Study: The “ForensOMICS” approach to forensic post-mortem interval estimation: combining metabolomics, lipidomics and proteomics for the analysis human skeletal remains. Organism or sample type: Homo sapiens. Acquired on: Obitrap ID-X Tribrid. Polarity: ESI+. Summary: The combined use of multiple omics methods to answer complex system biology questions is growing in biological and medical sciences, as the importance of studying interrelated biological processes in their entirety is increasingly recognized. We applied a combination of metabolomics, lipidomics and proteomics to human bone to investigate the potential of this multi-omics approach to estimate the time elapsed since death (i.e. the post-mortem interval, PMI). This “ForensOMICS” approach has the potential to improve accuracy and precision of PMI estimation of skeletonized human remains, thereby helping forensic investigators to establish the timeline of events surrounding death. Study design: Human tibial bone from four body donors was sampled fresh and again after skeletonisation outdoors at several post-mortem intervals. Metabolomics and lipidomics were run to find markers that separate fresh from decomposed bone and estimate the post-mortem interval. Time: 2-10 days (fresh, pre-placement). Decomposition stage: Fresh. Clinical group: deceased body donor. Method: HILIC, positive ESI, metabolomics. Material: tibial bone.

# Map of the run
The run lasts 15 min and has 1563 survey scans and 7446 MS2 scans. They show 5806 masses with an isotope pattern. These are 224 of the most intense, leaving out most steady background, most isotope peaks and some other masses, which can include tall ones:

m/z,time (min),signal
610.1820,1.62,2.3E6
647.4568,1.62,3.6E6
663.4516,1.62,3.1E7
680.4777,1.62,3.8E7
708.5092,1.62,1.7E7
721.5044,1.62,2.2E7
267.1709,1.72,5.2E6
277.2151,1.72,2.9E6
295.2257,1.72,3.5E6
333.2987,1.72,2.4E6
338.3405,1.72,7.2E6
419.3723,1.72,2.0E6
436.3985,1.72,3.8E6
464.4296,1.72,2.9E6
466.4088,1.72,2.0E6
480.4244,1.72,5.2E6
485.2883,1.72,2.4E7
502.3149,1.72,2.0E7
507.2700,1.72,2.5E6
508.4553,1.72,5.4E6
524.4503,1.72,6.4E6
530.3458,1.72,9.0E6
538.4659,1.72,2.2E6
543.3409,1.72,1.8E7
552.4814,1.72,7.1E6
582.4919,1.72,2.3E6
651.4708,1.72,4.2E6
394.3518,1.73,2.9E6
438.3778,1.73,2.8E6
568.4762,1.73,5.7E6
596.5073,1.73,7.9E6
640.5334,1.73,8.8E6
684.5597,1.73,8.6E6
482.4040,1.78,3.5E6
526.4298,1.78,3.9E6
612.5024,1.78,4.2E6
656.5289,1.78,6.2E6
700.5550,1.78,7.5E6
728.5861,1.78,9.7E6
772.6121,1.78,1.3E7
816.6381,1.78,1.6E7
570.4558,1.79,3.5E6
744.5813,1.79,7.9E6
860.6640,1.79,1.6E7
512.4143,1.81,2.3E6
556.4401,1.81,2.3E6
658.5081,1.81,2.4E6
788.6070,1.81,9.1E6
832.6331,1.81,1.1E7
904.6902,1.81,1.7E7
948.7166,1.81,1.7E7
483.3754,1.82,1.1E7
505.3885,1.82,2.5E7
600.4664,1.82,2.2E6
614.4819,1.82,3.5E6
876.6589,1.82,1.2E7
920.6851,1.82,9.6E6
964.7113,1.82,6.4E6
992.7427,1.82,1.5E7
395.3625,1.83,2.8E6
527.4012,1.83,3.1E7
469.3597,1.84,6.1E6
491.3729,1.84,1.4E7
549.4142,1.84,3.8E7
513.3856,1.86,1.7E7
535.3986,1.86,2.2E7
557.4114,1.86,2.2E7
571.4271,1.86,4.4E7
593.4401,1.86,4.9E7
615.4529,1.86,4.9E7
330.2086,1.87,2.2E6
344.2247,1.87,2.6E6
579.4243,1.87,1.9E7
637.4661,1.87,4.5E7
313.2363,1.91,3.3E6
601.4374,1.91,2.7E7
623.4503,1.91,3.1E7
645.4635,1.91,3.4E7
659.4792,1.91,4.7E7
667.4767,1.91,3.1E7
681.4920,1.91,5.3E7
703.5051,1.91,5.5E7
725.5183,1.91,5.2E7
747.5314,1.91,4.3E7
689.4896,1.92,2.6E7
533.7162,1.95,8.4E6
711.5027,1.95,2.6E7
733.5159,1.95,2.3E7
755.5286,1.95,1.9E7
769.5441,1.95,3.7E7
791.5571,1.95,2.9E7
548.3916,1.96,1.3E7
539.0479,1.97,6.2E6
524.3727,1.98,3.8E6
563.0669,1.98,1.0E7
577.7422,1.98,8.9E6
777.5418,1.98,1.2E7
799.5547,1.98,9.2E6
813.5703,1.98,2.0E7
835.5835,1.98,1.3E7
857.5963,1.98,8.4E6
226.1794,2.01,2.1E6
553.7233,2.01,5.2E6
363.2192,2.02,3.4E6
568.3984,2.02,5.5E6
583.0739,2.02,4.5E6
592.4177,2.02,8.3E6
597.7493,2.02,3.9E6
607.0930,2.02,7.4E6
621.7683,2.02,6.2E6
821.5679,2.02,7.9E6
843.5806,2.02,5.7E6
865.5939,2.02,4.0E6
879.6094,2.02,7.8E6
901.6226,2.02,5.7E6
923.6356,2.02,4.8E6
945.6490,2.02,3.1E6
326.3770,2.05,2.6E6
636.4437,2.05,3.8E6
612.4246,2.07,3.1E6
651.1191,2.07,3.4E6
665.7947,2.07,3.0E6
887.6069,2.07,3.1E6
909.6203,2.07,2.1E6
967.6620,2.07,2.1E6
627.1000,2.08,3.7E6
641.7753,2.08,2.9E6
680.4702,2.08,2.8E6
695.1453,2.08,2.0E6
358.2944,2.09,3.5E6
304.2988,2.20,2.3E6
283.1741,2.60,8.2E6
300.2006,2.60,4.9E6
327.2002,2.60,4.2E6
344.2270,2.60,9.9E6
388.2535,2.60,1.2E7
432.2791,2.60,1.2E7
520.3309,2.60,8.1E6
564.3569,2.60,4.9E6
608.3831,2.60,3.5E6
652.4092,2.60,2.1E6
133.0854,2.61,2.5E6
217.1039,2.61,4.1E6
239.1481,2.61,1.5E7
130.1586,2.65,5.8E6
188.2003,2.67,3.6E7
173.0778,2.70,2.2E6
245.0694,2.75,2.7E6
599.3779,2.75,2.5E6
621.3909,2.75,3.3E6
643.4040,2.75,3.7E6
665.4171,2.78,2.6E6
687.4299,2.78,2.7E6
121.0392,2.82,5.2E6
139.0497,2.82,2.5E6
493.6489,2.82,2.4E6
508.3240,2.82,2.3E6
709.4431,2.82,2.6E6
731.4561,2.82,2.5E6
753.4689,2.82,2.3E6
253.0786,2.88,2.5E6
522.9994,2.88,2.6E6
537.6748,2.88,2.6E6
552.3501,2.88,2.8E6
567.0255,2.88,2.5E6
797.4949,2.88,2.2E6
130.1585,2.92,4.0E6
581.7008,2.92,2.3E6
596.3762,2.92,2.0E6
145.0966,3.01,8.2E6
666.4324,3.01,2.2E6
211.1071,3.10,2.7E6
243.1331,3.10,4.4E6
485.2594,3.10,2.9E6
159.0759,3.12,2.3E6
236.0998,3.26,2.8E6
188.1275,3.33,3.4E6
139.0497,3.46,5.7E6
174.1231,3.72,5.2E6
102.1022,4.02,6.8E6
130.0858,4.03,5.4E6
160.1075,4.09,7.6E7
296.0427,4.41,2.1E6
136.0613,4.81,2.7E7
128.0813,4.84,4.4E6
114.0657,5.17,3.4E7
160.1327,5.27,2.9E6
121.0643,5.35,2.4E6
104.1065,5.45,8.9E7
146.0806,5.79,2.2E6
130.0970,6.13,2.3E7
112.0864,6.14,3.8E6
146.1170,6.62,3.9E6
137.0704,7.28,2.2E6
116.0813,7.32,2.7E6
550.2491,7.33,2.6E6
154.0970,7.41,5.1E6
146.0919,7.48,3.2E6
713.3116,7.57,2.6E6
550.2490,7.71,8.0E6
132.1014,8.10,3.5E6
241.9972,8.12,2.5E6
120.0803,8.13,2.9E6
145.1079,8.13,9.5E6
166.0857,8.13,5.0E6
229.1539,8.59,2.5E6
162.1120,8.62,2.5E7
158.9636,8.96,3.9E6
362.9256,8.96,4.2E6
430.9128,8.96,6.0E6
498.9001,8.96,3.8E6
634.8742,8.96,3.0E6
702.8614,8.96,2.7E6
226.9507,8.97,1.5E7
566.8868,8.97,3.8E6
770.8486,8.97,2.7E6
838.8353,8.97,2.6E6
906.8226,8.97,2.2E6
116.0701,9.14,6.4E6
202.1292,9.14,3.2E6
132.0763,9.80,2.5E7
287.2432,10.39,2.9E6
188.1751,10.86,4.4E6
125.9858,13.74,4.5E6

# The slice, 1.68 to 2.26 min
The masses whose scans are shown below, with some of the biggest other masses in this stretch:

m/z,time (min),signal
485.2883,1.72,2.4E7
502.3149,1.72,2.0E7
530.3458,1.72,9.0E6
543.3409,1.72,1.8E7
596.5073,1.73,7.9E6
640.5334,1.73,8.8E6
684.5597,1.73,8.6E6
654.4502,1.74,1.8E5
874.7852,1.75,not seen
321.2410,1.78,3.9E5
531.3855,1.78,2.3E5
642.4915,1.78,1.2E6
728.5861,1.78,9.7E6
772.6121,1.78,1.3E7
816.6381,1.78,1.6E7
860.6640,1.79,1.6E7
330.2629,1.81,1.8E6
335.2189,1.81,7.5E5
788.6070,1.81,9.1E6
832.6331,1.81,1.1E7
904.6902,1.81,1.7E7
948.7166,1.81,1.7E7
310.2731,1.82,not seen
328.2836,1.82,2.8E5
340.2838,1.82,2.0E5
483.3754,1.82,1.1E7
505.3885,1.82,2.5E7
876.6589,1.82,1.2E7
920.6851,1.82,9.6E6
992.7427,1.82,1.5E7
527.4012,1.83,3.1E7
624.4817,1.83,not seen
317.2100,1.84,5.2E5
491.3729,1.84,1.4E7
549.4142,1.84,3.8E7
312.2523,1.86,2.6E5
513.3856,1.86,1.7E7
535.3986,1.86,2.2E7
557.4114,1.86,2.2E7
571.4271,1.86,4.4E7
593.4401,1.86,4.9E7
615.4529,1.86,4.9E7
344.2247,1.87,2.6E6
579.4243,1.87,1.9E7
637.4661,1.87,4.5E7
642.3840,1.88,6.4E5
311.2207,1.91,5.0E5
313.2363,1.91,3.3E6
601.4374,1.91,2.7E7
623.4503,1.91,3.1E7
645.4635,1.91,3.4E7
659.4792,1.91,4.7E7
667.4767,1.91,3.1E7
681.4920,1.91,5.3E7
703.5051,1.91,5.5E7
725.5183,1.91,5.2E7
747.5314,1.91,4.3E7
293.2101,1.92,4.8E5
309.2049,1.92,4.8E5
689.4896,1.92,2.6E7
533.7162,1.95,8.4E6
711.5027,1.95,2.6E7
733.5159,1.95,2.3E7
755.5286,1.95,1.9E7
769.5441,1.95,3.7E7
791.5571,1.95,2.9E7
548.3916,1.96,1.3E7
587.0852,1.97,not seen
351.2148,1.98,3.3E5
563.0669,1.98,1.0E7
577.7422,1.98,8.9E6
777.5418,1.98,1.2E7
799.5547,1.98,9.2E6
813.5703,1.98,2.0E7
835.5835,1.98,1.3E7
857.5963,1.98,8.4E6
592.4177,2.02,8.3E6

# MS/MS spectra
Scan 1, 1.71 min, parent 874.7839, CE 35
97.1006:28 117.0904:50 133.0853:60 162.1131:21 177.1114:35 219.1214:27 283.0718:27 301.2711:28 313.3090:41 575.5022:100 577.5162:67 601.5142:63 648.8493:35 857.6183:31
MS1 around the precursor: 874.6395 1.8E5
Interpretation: Level 3: TG 52:3 | C55H100O6 | [M+NH4]+. Sum composition; the individual chains are not resolved.
Peaks:
  97.1006 C7H13+
  117.0904 C6H13O2+
  219.1214 C10H19O5+
  301.2711 C18H37O3+
  313.3090 C20H41O2+
  575.5022 C37H67O4+
  577.5162 C37H69O4+
  601.5142 C39H69O4+

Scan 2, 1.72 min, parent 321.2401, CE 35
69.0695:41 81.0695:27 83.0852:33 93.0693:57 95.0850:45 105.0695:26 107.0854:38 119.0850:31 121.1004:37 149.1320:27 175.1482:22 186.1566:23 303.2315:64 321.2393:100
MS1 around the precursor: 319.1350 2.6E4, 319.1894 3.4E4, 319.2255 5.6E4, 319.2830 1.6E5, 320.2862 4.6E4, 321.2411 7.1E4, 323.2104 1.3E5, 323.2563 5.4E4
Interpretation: Tentative composition C20H33O3+. This scan alone may not settle the call.
Peaks:
  69.0695 C5H9+
  81.0695 C6H9+
  83.0852 C6H11+
  93.0693 C7H9+
  95.0850 C7H11+
  105.0695 C8H9+
  107.0854 C8H11+
  119.0850 C9H11+
  121.1004 C9H13+
  149.1320 C11H17+ (loss of C9H16O3)
  321.2393 C20H33O3+ precursor

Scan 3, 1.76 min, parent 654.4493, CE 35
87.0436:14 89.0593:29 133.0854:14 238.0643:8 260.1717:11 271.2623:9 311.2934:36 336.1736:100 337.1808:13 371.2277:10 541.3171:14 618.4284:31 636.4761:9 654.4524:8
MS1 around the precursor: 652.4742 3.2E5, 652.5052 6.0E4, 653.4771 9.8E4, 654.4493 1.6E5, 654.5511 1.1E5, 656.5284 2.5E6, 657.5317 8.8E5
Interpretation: Tentative composition C43H60NO4+. The call may need more than this one scan.
Peaks:
  87.0436 C4H7O2+
  271.2623 C17H35O2+
  311.2934 C20H39O2+
  336.1736 C25H22N+
  337.1808 C25H23N+•
  541.3171 C35H43NO4+•
  618.4284 C43H56NO2+ (loss of 2 H2O)
  654.4524 C43H60NO4+ precursor

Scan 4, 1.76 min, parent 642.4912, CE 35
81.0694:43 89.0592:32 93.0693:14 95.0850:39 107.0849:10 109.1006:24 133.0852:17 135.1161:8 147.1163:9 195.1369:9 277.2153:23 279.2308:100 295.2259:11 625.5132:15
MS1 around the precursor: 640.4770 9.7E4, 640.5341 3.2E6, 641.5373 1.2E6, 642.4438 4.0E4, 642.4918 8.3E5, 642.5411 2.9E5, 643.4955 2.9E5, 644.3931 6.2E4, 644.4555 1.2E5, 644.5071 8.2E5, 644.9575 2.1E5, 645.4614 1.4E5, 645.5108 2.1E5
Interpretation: Tentative composition C36H68NO8+. This scan alone may not settle the call.
Peaks:
  81.0694 C6H9+
  93.0693 C7H9+
  95.0850 C7H11+
  107.0849 C8H11+
  109.1006 C8H13+
  135.1161 C10H15+
  147.1163 C11H15+
  195.1369 C12H19O2+
  277.2153 C18H29O2+
  279.2308 C18H31O2+
  295.2259 C18H31O3+

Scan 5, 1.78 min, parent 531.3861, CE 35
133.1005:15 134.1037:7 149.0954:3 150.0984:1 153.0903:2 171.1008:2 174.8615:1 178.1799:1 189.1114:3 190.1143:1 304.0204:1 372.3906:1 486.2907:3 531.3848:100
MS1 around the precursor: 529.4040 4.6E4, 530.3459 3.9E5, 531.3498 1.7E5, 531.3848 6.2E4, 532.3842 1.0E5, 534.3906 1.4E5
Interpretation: No confident formula. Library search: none. The spectrum may be mixed.

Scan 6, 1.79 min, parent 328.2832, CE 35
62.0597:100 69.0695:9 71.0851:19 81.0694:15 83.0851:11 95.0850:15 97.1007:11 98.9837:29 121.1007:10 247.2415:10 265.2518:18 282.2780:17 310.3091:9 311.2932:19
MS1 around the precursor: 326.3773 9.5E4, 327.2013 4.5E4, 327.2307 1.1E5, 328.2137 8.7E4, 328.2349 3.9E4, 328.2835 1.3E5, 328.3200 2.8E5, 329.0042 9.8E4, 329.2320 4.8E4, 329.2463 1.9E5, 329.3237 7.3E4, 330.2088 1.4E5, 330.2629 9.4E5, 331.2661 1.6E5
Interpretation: Ion C19H38NO3+, likely [M+H]+ of C19H37NO3; structure open. Class: Organonitrogen compounds.
Peaks:
  62.0597 C2H8NO+
  69.0695 C5H9+
  71.0851 C5H11+
  81.0694 C6H9+
  83.0851 C6H11+
  95.0850 C7H11+
  97.1007 C7H13+
  121.1007 C9H13+
  247.2415 C18H31+
  265.2518 C18H33O+ (loss of CH5NO2)
  282.2780 C18H36NO+ (loss of CH2O2)

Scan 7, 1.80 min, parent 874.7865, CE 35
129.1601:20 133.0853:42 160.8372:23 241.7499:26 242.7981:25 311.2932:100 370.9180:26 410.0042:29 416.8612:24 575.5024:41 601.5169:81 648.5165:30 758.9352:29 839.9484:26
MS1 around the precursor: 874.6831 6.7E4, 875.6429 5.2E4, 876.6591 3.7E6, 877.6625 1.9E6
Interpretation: Tentative composition C55H104NO6+. This scan alone may not settle the call.

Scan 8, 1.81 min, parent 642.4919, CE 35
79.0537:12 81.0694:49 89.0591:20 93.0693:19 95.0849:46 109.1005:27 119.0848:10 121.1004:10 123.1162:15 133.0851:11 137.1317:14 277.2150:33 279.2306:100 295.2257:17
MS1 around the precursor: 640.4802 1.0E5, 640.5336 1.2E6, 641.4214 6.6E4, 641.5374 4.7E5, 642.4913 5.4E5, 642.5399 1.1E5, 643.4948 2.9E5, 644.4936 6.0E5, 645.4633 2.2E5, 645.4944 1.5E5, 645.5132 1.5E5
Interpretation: Tentative composition C36H68NO8+. This scan alone may not settle the call.
Peaks:
  79.0537 C6H7+
  81.0694 C6H9+
  93.0693 C7H9+
  95.0849 C7H11+
  109.1005 C8H13+
  119.0848 C9H11+
  121.1004 C9H13+
  123.1162 C9H15+
  137.1317 C10H17+
  277.2150 C18H29O2+
  279.2306 C18H31O2+
  295.2257 C18H31O3+

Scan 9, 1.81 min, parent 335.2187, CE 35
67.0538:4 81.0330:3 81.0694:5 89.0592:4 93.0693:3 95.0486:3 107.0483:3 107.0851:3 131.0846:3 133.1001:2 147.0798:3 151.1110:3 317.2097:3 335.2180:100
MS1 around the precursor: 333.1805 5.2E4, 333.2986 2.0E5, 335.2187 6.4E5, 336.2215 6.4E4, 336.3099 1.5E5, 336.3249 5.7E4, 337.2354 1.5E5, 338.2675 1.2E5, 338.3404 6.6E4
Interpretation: Ion C18H32NaO4+, likely [M+Na]+ of C18H32O4; structure open. Another ion of the same compound would help confirm this.
Peaks:
  67.0538 C5H7+
  81.0330 C5H5O+
  81.0694 C6H9+
  93.0693 C7H9+
  95.0486 C6H7O+
  107.0483 C7H7O+
  107.0851 C8H11+
  131.0846 C10H11+
  133.1001 C10H13+
  147.0798 C10H11O+
  151.1110 C10H15O+ (loss of C8H17NaO3)
  335.2180 C18H32NaO4+ precursor

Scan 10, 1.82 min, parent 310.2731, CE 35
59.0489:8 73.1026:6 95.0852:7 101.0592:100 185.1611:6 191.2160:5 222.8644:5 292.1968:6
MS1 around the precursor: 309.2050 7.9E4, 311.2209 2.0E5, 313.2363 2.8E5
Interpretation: The ion is C19H36NO2+.
Peaks:
  59.0489 C3H7O+
  95.0852 C7H11+
  101.0592 C5H9O2+

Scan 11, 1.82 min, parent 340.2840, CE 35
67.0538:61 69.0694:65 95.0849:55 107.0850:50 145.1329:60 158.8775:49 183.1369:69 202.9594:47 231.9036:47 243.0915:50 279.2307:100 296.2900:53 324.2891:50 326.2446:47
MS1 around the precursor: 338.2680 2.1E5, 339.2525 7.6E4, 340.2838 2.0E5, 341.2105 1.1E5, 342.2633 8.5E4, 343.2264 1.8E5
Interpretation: The ion is C20H38NO3+.

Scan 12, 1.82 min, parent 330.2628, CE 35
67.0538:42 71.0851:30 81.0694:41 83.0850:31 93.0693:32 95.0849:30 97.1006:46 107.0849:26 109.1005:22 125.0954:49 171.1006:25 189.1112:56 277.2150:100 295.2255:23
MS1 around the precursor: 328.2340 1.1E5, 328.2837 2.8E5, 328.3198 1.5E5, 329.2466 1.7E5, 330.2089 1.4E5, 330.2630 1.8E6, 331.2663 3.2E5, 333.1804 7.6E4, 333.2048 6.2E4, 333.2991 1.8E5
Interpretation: Elutes with scan 9, and together they fit one molecule, C18H32O4, as [M+Na]+ there and [M+NH4]+ here. The ion is then C18H36NO4+.
Peaks:
  67.0538 C5H7+
  71.0851 C5H11+
  81.0694 C6H9+
  83.0850 C6H11+
  93.0693 C7H9+
  95.0849 C7H11+
  97.1006 C7H13+
  107.0849 C8H11+
  109.1005 C8H13+
  125.0954 C8H13O+
  171.1006 C9H15O3+ (loss of C9H21NO)
  189.1112 C9H17O4+ (loss of C9H19N)
  277.2150 C18H29O2+ (loss of 2 H2O + NH3)
  295.2255 C18H31O3+ (loss of H2O + NH3)

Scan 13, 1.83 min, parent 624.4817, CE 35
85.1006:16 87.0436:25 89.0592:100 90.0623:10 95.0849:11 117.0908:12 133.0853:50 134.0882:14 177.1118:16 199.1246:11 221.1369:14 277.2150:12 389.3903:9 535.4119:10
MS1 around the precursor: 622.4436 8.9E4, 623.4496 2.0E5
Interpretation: Ion C36H66NO7+, likely [M+NH4]+ of C36H62O7; structure open.
Peaks:
  85.1006 C6H13+
  87.0436 C4H7O2+
  95.0849 C7H11+
  117.0908 C6H13O2+
  277.2150 C18H29O2+
  535.4119 C36H55O3+

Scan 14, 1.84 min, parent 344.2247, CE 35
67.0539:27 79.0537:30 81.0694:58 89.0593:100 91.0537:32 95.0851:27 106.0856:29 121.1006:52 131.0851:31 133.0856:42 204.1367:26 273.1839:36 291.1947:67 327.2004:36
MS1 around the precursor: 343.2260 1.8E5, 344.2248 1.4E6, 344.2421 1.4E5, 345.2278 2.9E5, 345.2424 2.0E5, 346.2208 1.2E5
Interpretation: No confident formula. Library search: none.

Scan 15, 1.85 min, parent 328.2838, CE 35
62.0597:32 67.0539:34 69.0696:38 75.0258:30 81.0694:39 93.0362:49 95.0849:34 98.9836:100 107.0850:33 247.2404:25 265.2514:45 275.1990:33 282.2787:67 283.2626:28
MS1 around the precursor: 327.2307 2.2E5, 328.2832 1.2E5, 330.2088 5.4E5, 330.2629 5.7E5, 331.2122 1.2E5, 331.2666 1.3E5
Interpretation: Ion C19H38NO3+, likely [M+H]+ of C19H37NO3; structure open.
Peaks:
  62.0597 C2H8NO+
  67.0539 C5H7+
  69.0696 C5H9+
  81.0694 C6H9+
  95.0849 C7H11+
  107.0850 C8H11+
  247.2404 C18H31+
  265.2514 C18H33O+ (loss of CH5NO2)
  282.2787 C18H36NO+ (loss of CH2O2)
  283.2626 C18H35O2+ (loss of CH3NO)

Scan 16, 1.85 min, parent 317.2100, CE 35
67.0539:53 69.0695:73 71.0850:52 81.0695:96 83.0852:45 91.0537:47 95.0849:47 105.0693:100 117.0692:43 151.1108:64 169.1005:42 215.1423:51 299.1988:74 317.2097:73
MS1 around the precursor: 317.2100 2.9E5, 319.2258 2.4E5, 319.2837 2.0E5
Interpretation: The ion is C20H29O3+.
Peaks:
  67.0539 C5H7+
  69.0695 C5H9+
  71.0850 C5H11+
  81.0695 C6H9+
  83.0852 C6H11+
  91.0537 C7H7+
  95.0849 C7H11+
  105.0693 C8H9+
  117.0692 C9H9+
  151.1108 C10H15O+ (loss of C10H14O2)
  169.1005 C13H13+ (loss of C7H16O3)
  215.1423 C15H19O+ (loss of C5H10O2)
  299.1988 C20H27O2+ (loss of H2O)
  317.2097 C20H29O3+ precursor

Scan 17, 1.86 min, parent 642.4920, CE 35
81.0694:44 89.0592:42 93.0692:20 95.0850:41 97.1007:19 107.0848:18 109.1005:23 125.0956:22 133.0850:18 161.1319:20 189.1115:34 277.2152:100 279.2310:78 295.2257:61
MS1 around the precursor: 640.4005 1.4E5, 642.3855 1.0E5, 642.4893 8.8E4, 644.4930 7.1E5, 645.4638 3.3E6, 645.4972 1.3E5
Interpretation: Tentative composition C36H68NO8+. This scan alone may not settle the call. The spectrum may be mixed.
Peaks:
  81.0694 C6H9+
  93.0692 C7H9+
  95.0850 C7H11+
  97.1007 C7H13+
  107.0848 C8H11+
  109.1005 C8H13+
  125.0956 C8H13O+
  161.1319 C12H17+
  189.1115 C9H17O4+
  277.2152 C18H29O2+
  279.2310 C18H31O2+
  295.2257 C18H31O3+

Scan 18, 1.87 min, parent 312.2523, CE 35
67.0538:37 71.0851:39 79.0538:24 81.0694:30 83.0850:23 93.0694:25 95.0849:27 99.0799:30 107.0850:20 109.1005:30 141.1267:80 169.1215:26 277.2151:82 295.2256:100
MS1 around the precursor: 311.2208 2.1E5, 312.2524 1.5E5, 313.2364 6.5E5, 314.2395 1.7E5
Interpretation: The ion is C18H34NO3+.
Peaks:
  67.0538 C5H7+
  71.0851 C5H11+
  79.0538 C6H7+
  81.0694 C6H9+
  83.0850 C6H11+
  93.0694 C7H9+
  95.0849 C7H11+
  99.0799 C6H11O+
  107.0850 C8H11+
  109.1005 C8H13+
  141.1267 C9H17O+ (loss of C9H17NO2)
  169.1215 C10H17O2+ (loss of C8H17NO)
  277.2151 C18H29O2+ (loss of H2O + NH3)
  295.2256 C18H31O3+ (loss of NH3)

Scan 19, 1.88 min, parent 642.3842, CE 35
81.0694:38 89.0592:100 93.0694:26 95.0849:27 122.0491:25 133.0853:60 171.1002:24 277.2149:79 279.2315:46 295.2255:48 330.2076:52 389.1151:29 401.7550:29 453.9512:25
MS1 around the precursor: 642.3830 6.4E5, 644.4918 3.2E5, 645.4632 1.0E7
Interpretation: No confident formula. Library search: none.

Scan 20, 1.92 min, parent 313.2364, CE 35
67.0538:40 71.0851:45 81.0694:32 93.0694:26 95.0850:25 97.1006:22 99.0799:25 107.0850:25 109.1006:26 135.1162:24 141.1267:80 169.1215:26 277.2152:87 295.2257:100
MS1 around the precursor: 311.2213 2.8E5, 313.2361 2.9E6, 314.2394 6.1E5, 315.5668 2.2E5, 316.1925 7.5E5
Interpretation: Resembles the [M+H-H2O]+ spectrum of FA 18:2;O3 (m/z 311.2217); the precursor differs by +H2. Ion formula C18H33O4+. The link is tentative.
Peaks:
  67.0538 C5H7+
  71.0851 C5H11+
  81.0694 C6H9+
  93.0694 C7H9+
  95.0850 C7H11+
  97.1006 C7H13+
  99.0799 C6H11O+
  107.0850 C8H11+
  109.1006 C8H13+
  135.1162 C10H15+ (loss of C8H18O4)
  277.2152 C18H29O2+ (loss of 2 H2O)
  295.2257 C18H31O3+ (loss of H2O)

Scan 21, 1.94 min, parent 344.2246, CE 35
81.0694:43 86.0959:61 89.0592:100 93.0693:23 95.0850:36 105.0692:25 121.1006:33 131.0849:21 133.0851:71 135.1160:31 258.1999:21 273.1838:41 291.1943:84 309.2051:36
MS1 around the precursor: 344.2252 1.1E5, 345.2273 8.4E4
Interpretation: No confident formula. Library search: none.

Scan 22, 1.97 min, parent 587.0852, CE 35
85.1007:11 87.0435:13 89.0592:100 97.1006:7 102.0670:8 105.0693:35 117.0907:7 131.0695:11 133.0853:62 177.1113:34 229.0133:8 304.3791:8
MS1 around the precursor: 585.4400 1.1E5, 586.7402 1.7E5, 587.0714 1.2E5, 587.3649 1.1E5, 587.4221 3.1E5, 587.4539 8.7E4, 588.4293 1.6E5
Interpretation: Ion C23H23O18+; neutral C23H22O18, RDBE 13; structure open.
Peaks:
  85.1007 C6H13+
  87.0435 C4H7O2+
  89.0592 C4H9O2+
  97.1006 C7H13+
  105.0693 C8H9+
  117.0907 C6H13O2+
  131.0695 C6H11O3+
  133.0853 C6H13O3+

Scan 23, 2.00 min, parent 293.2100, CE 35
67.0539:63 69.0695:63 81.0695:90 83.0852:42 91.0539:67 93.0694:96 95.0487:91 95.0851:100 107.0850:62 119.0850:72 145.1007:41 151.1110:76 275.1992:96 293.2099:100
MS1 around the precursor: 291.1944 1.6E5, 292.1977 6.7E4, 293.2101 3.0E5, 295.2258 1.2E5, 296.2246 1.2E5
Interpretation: The ion is C18H29O3+.
Peaks:
  67.0539 C5H7+
  69.0695 C5H9+
  81.0695 C6H9+
  83.0852 C6H11+
  91.0539 C7H7+
  93.0694 C7H9+
  95.0487 C6H7O+ (loss of C12H22O2)
  95.0851 C7H11+ (loss of C11H18O3)
  107.0850 C8H11+ (loss of C10H18O3)
  119.0850 C9H11+ (loss of C9H18O3)
  145.1007 C11H13+ (loss of C7H16O3)
  151.1110 C10H15O+ (loss of C8H14O2)
  275.1992 C18H27O2+ (loss of H2O)
  293.2099 C18H29O3+ precursor

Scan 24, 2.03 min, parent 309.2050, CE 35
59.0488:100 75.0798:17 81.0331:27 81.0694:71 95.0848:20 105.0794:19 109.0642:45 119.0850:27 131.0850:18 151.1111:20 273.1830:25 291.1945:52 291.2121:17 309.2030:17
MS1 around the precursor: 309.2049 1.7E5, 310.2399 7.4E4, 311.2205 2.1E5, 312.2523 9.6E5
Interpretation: The ion is C18H29O4+.
Peaks:
  59.0488 C3H7O+
  75.0798 C4H11O+
  81.0331 C5H5O+
  81.0694 C6H9+
  95.0848 C7H11+
  109.0642 C7H9O+
  119.0850 C9H11+ (loss of C9H18O4)
  131.0850 C10H11+ (loss of C8H18O4)
  151.1111 C10H15O+ (loss of C8H14O3)
  273.1830 C18H25O2+ (loss of 2 H2O)
  291.1945 C18H27O3+ (loss of H2O)
  309.2030 C18H29O4+ precursor

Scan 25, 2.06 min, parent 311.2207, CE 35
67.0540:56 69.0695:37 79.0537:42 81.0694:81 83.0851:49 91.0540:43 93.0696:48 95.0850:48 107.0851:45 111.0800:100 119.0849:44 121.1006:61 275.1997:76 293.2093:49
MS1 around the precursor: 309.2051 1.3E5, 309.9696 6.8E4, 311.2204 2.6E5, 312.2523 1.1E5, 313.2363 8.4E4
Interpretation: The ion is C18H31O4+.
Peaks:
  67.0540 C5H7+
  69.0695 C5H9+
  79.0537 C6H7+
  81.0694 C6H9+
  83.0851 C6H11+
  91.0540 C7H7+
  93.0696 C7H9+
  95.0850 C7H11+
  107.0851 C8H11+
  111.0800 C7H11O+
  119.0849 C9H11+ (loss of C9H20O4)
  121.1006 C9H13+ (loss of C9H18O4)
  275.1997 C18H27O2+ (loss of 2 H2O)
  293.2093 C18H29O3+ (loss of H2O)

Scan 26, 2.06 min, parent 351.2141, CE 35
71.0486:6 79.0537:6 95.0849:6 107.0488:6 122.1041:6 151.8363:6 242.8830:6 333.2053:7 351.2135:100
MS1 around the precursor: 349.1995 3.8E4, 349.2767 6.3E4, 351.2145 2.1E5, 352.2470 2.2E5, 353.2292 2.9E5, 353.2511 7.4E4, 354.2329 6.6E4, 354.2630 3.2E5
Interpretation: The ion is C20H31O5+. This scan alone may not settle the call.
Peaks:
  71.0486 C4H7O+
  79.0537 C6H7+
  95.0849 C7H11+
  107.0488 C7H7O+
  333.2053 C20H29O4+ (loss of H2O)
  351.2135 C20H31O5+ precursor

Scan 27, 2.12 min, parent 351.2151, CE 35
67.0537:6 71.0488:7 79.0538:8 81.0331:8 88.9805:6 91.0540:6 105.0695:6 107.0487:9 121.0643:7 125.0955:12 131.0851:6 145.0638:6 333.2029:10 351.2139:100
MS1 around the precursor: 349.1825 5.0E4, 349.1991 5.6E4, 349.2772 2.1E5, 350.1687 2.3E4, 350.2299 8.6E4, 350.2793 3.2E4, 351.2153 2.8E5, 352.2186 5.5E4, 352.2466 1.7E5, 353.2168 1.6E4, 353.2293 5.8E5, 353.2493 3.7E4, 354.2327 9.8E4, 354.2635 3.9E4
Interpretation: Ion C20H31O5+, likely [M+H]+ of C20H30O5; structure open. Class: Fatty Acyls.
Peaks:
  67.0537 C5H7+
  71.0488 C4H7O+
  79.0538 C6H7+
  81.0331 C5H5O+
  91.0540 C7H7+
  105.0695 C8H9+
  107.0487 C7H7O+
  121.0643 C8H9O+
  125.0955 C8H13O+
  131.0851 C10H11+
  145.0638 C10H9O+
  351.2139 C20H31O5+ precursor

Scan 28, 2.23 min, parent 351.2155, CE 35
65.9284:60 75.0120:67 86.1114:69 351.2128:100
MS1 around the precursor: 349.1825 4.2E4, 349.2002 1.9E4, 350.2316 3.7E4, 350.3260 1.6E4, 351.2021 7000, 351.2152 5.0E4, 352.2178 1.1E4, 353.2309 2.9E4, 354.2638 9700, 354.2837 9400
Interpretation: Tentative composition C20H31O5+. Much of the strong signal is not assigned to this ion.

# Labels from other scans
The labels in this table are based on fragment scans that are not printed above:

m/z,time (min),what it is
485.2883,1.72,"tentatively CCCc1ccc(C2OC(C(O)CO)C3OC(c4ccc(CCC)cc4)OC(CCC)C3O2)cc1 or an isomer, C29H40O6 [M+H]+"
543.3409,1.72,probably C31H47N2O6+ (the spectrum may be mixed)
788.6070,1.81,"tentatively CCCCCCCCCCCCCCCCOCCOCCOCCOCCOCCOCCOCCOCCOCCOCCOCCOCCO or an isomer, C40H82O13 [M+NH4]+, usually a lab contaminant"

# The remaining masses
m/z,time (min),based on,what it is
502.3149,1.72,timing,probably [M+NH4]+ of the molecule that gives 485.2883 (C29H40O6)
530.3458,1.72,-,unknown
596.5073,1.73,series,"likely an ethoxylated polymer, in a series with steps of C2H4O"
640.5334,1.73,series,"likely an ethoxylated polymer, in a series with steps of C2H4O"
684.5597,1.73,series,"likely an ethoxylated polymer, in a series with steps of C2H4O"
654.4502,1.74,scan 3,tentatively C43H60NO4+
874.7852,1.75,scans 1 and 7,"TG 52:3, C55H100O6 [M+NH4]+ (not in the survey scan, so doubtful)"
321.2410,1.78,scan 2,tentatively C20H33O3+
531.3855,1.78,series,"likely an ethoxylated polymer, in a series with steps of C2H4O"
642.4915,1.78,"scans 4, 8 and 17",tentatively C36H68NO8+
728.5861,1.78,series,"likely an ethoxylated polymer, in a series with steps of C2H4O"
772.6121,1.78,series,"likely an ethoxylated polymer, in a series with steps of C2H4O"
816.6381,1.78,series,"likely an ethoxylated polymer, in a series with steps of C2H4O"
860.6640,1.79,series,"likely an ethoxylated polymer, in a series with steps of C2H4O"
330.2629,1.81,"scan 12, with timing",probably [M+NH4]+ of the molecule that gives 335.2189 (C18H32O4)
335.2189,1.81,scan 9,probably C18H32O4 [M+Na]+
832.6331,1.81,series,"likely an ethoxylated polymer, in a series with steps of C2H4O"
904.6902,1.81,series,"likely an ethoxylated polymer, in a series with steps of C2H4O"
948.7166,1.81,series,"likely an ethoxylated polymer, in a series with steps of C2H4O"
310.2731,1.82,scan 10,"C19H36NO2+ (not in the survey scan, so doubtful)"
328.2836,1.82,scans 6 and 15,probably C19H37NO3 [M+H]+
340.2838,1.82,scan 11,probably C20H38NO3+
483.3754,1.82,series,"likely an ethoxylated polymer, in a series with steps of C2H4O"
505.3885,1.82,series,"likely an ethoxylated polymer, in a series with steps of C2H4O"
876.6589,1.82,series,"likely an ethoxylated polymer, in a series with steps of C2H4O"
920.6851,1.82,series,"likely an ethoxylated polymer, in a series with steps of C2H4O"
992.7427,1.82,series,"likely an ethoxylated polymer, in a series with steps of C2H4O"
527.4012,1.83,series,"likely an ethoxylated polymer, in a series with steps of C2H4O"
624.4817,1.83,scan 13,"probably C36H62O7 [M+NH4]+ (not in the survey scan, so doubtful)"
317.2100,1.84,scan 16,C20H29O3+
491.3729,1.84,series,"likely an ethoxylated polymer, in a series with steps of C2H4O"
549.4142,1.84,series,"likely an ethoxylated polymer, in a series with steps of C2H4O"
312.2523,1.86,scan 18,"C18H34NO3+, in a PEG-type series, so probably a contaminant"
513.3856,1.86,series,"likely an ethoxylated polymer, in a series with steps of C2H4O"
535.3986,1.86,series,"likely an ethoxylated polymer, in a series with steps of C2H4O"
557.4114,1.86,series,"likely an ethoxylated polymer, in a series with steps of C2H4O"
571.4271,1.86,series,"likely an ethoxylated polymer, in a series with steps of C2H4O"
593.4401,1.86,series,"likely an ethoxylated polymer, in a series with steps of C2H4O"
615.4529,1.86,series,"likely an ethoxylated polymer, in a series with steps of C2H4O"
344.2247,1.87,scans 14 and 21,unknown
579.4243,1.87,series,"likely an ethoxylated polymer, in a series with steps of C2H4O"
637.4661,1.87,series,"likely an ethoxylated polymer, in a series with steps of C2H4O"
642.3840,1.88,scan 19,unknown
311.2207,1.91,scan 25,C18H31O4+
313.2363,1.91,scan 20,C18H33O4+
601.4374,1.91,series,"likely an ethoxylated polymer, in a series with steps of C2H4O"
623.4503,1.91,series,"likely an ethoxylated polymer, in a series with steps of C2H4O"
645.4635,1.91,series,"likely an ethoxylated polymer, in a series with steps of C2H4O"
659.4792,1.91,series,"likely an ethoxylated polymer, in a series with steps of C2H4O"
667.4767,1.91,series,"likely an ethoxylated polymer, in a series with steps of C2H4O"
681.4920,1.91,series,"likely an ethoxylated polymer, in a series with steps of C2H4O"
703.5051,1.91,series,"likely an ethoxylated polymer, in a series with steps of C2H4O"
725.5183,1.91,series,"likely an ethoxylated polymer, in a series with steps of C2H4O"
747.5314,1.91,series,"likely an ethoxylated polymer, in a series with steps of C2H4O"
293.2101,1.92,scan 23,C18H29O3+
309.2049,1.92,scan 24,C18H29O4+
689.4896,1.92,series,"likely an ethoxylated polymer, in a series with steps of C2H4O"
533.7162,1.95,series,"likely an ethoxylated polymer, in a series with steps of C2H4O"
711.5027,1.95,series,"likely an ethoxylated polymer, in a series with steps of C2H4O"
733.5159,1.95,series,"likely an ethoxylated polymer, in a series with steps of C2H4O"
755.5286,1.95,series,"likely an ethoxylated polymer, in a series with steps of C2H4O"
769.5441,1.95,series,"likely an ethoxylated polymer, in a series with steps of C2H4O"
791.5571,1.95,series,"likely an ethoxylated polymer, in a series with steps of C2H4O"
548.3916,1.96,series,"likely an ethoxylated polymer, in a series with steps of C2H4O"
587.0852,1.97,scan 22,"C23H23O18+ (not in the survey scan, so doubtful)"
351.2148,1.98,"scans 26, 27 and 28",probably C20H30O5 [M+H]+
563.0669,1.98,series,"likely an ethoxylated polymer, in a series with steps of C2H4O"
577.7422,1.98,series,"likely an ethoxylated polymer, in a series with steps of C2H4O"
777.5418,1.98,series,"likely an ethoxylated polymer, in a series with steps of C2H4O"
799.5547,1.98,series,"likely an ethoxylated polymer, in a series with steps of C2H4O"
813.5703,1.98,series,"likely an ethoxylated polymer, in a series with steps of C2H4O"
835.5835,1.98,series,"likely an ethoxylated polymer, in a series with steps of C2H4O"
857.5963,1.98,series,"likely an ethoxylated polymer, in a series with steps of C2H4O"
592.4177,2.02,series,"likely an ethoxylated polymer, in a series with steps of C2H4O"

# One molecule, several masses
- At 1.72 min, 2 masses probably come from one molecule, tentatively CCCc1ccc(C2OC(C(O)CO)C3OC(c4ccc(CCC)cc4)OC(CCC)C3O2)cc1 or an isomer (C29H40O6): 485.2883 [M+H]+ and 502.3149 [M+NH4]+.
- At 1.81 min, 2 masses probably come from one molecule, C18H32O4: 335.2189 [M+Na]+ and 330.2629 [M+NH4]+.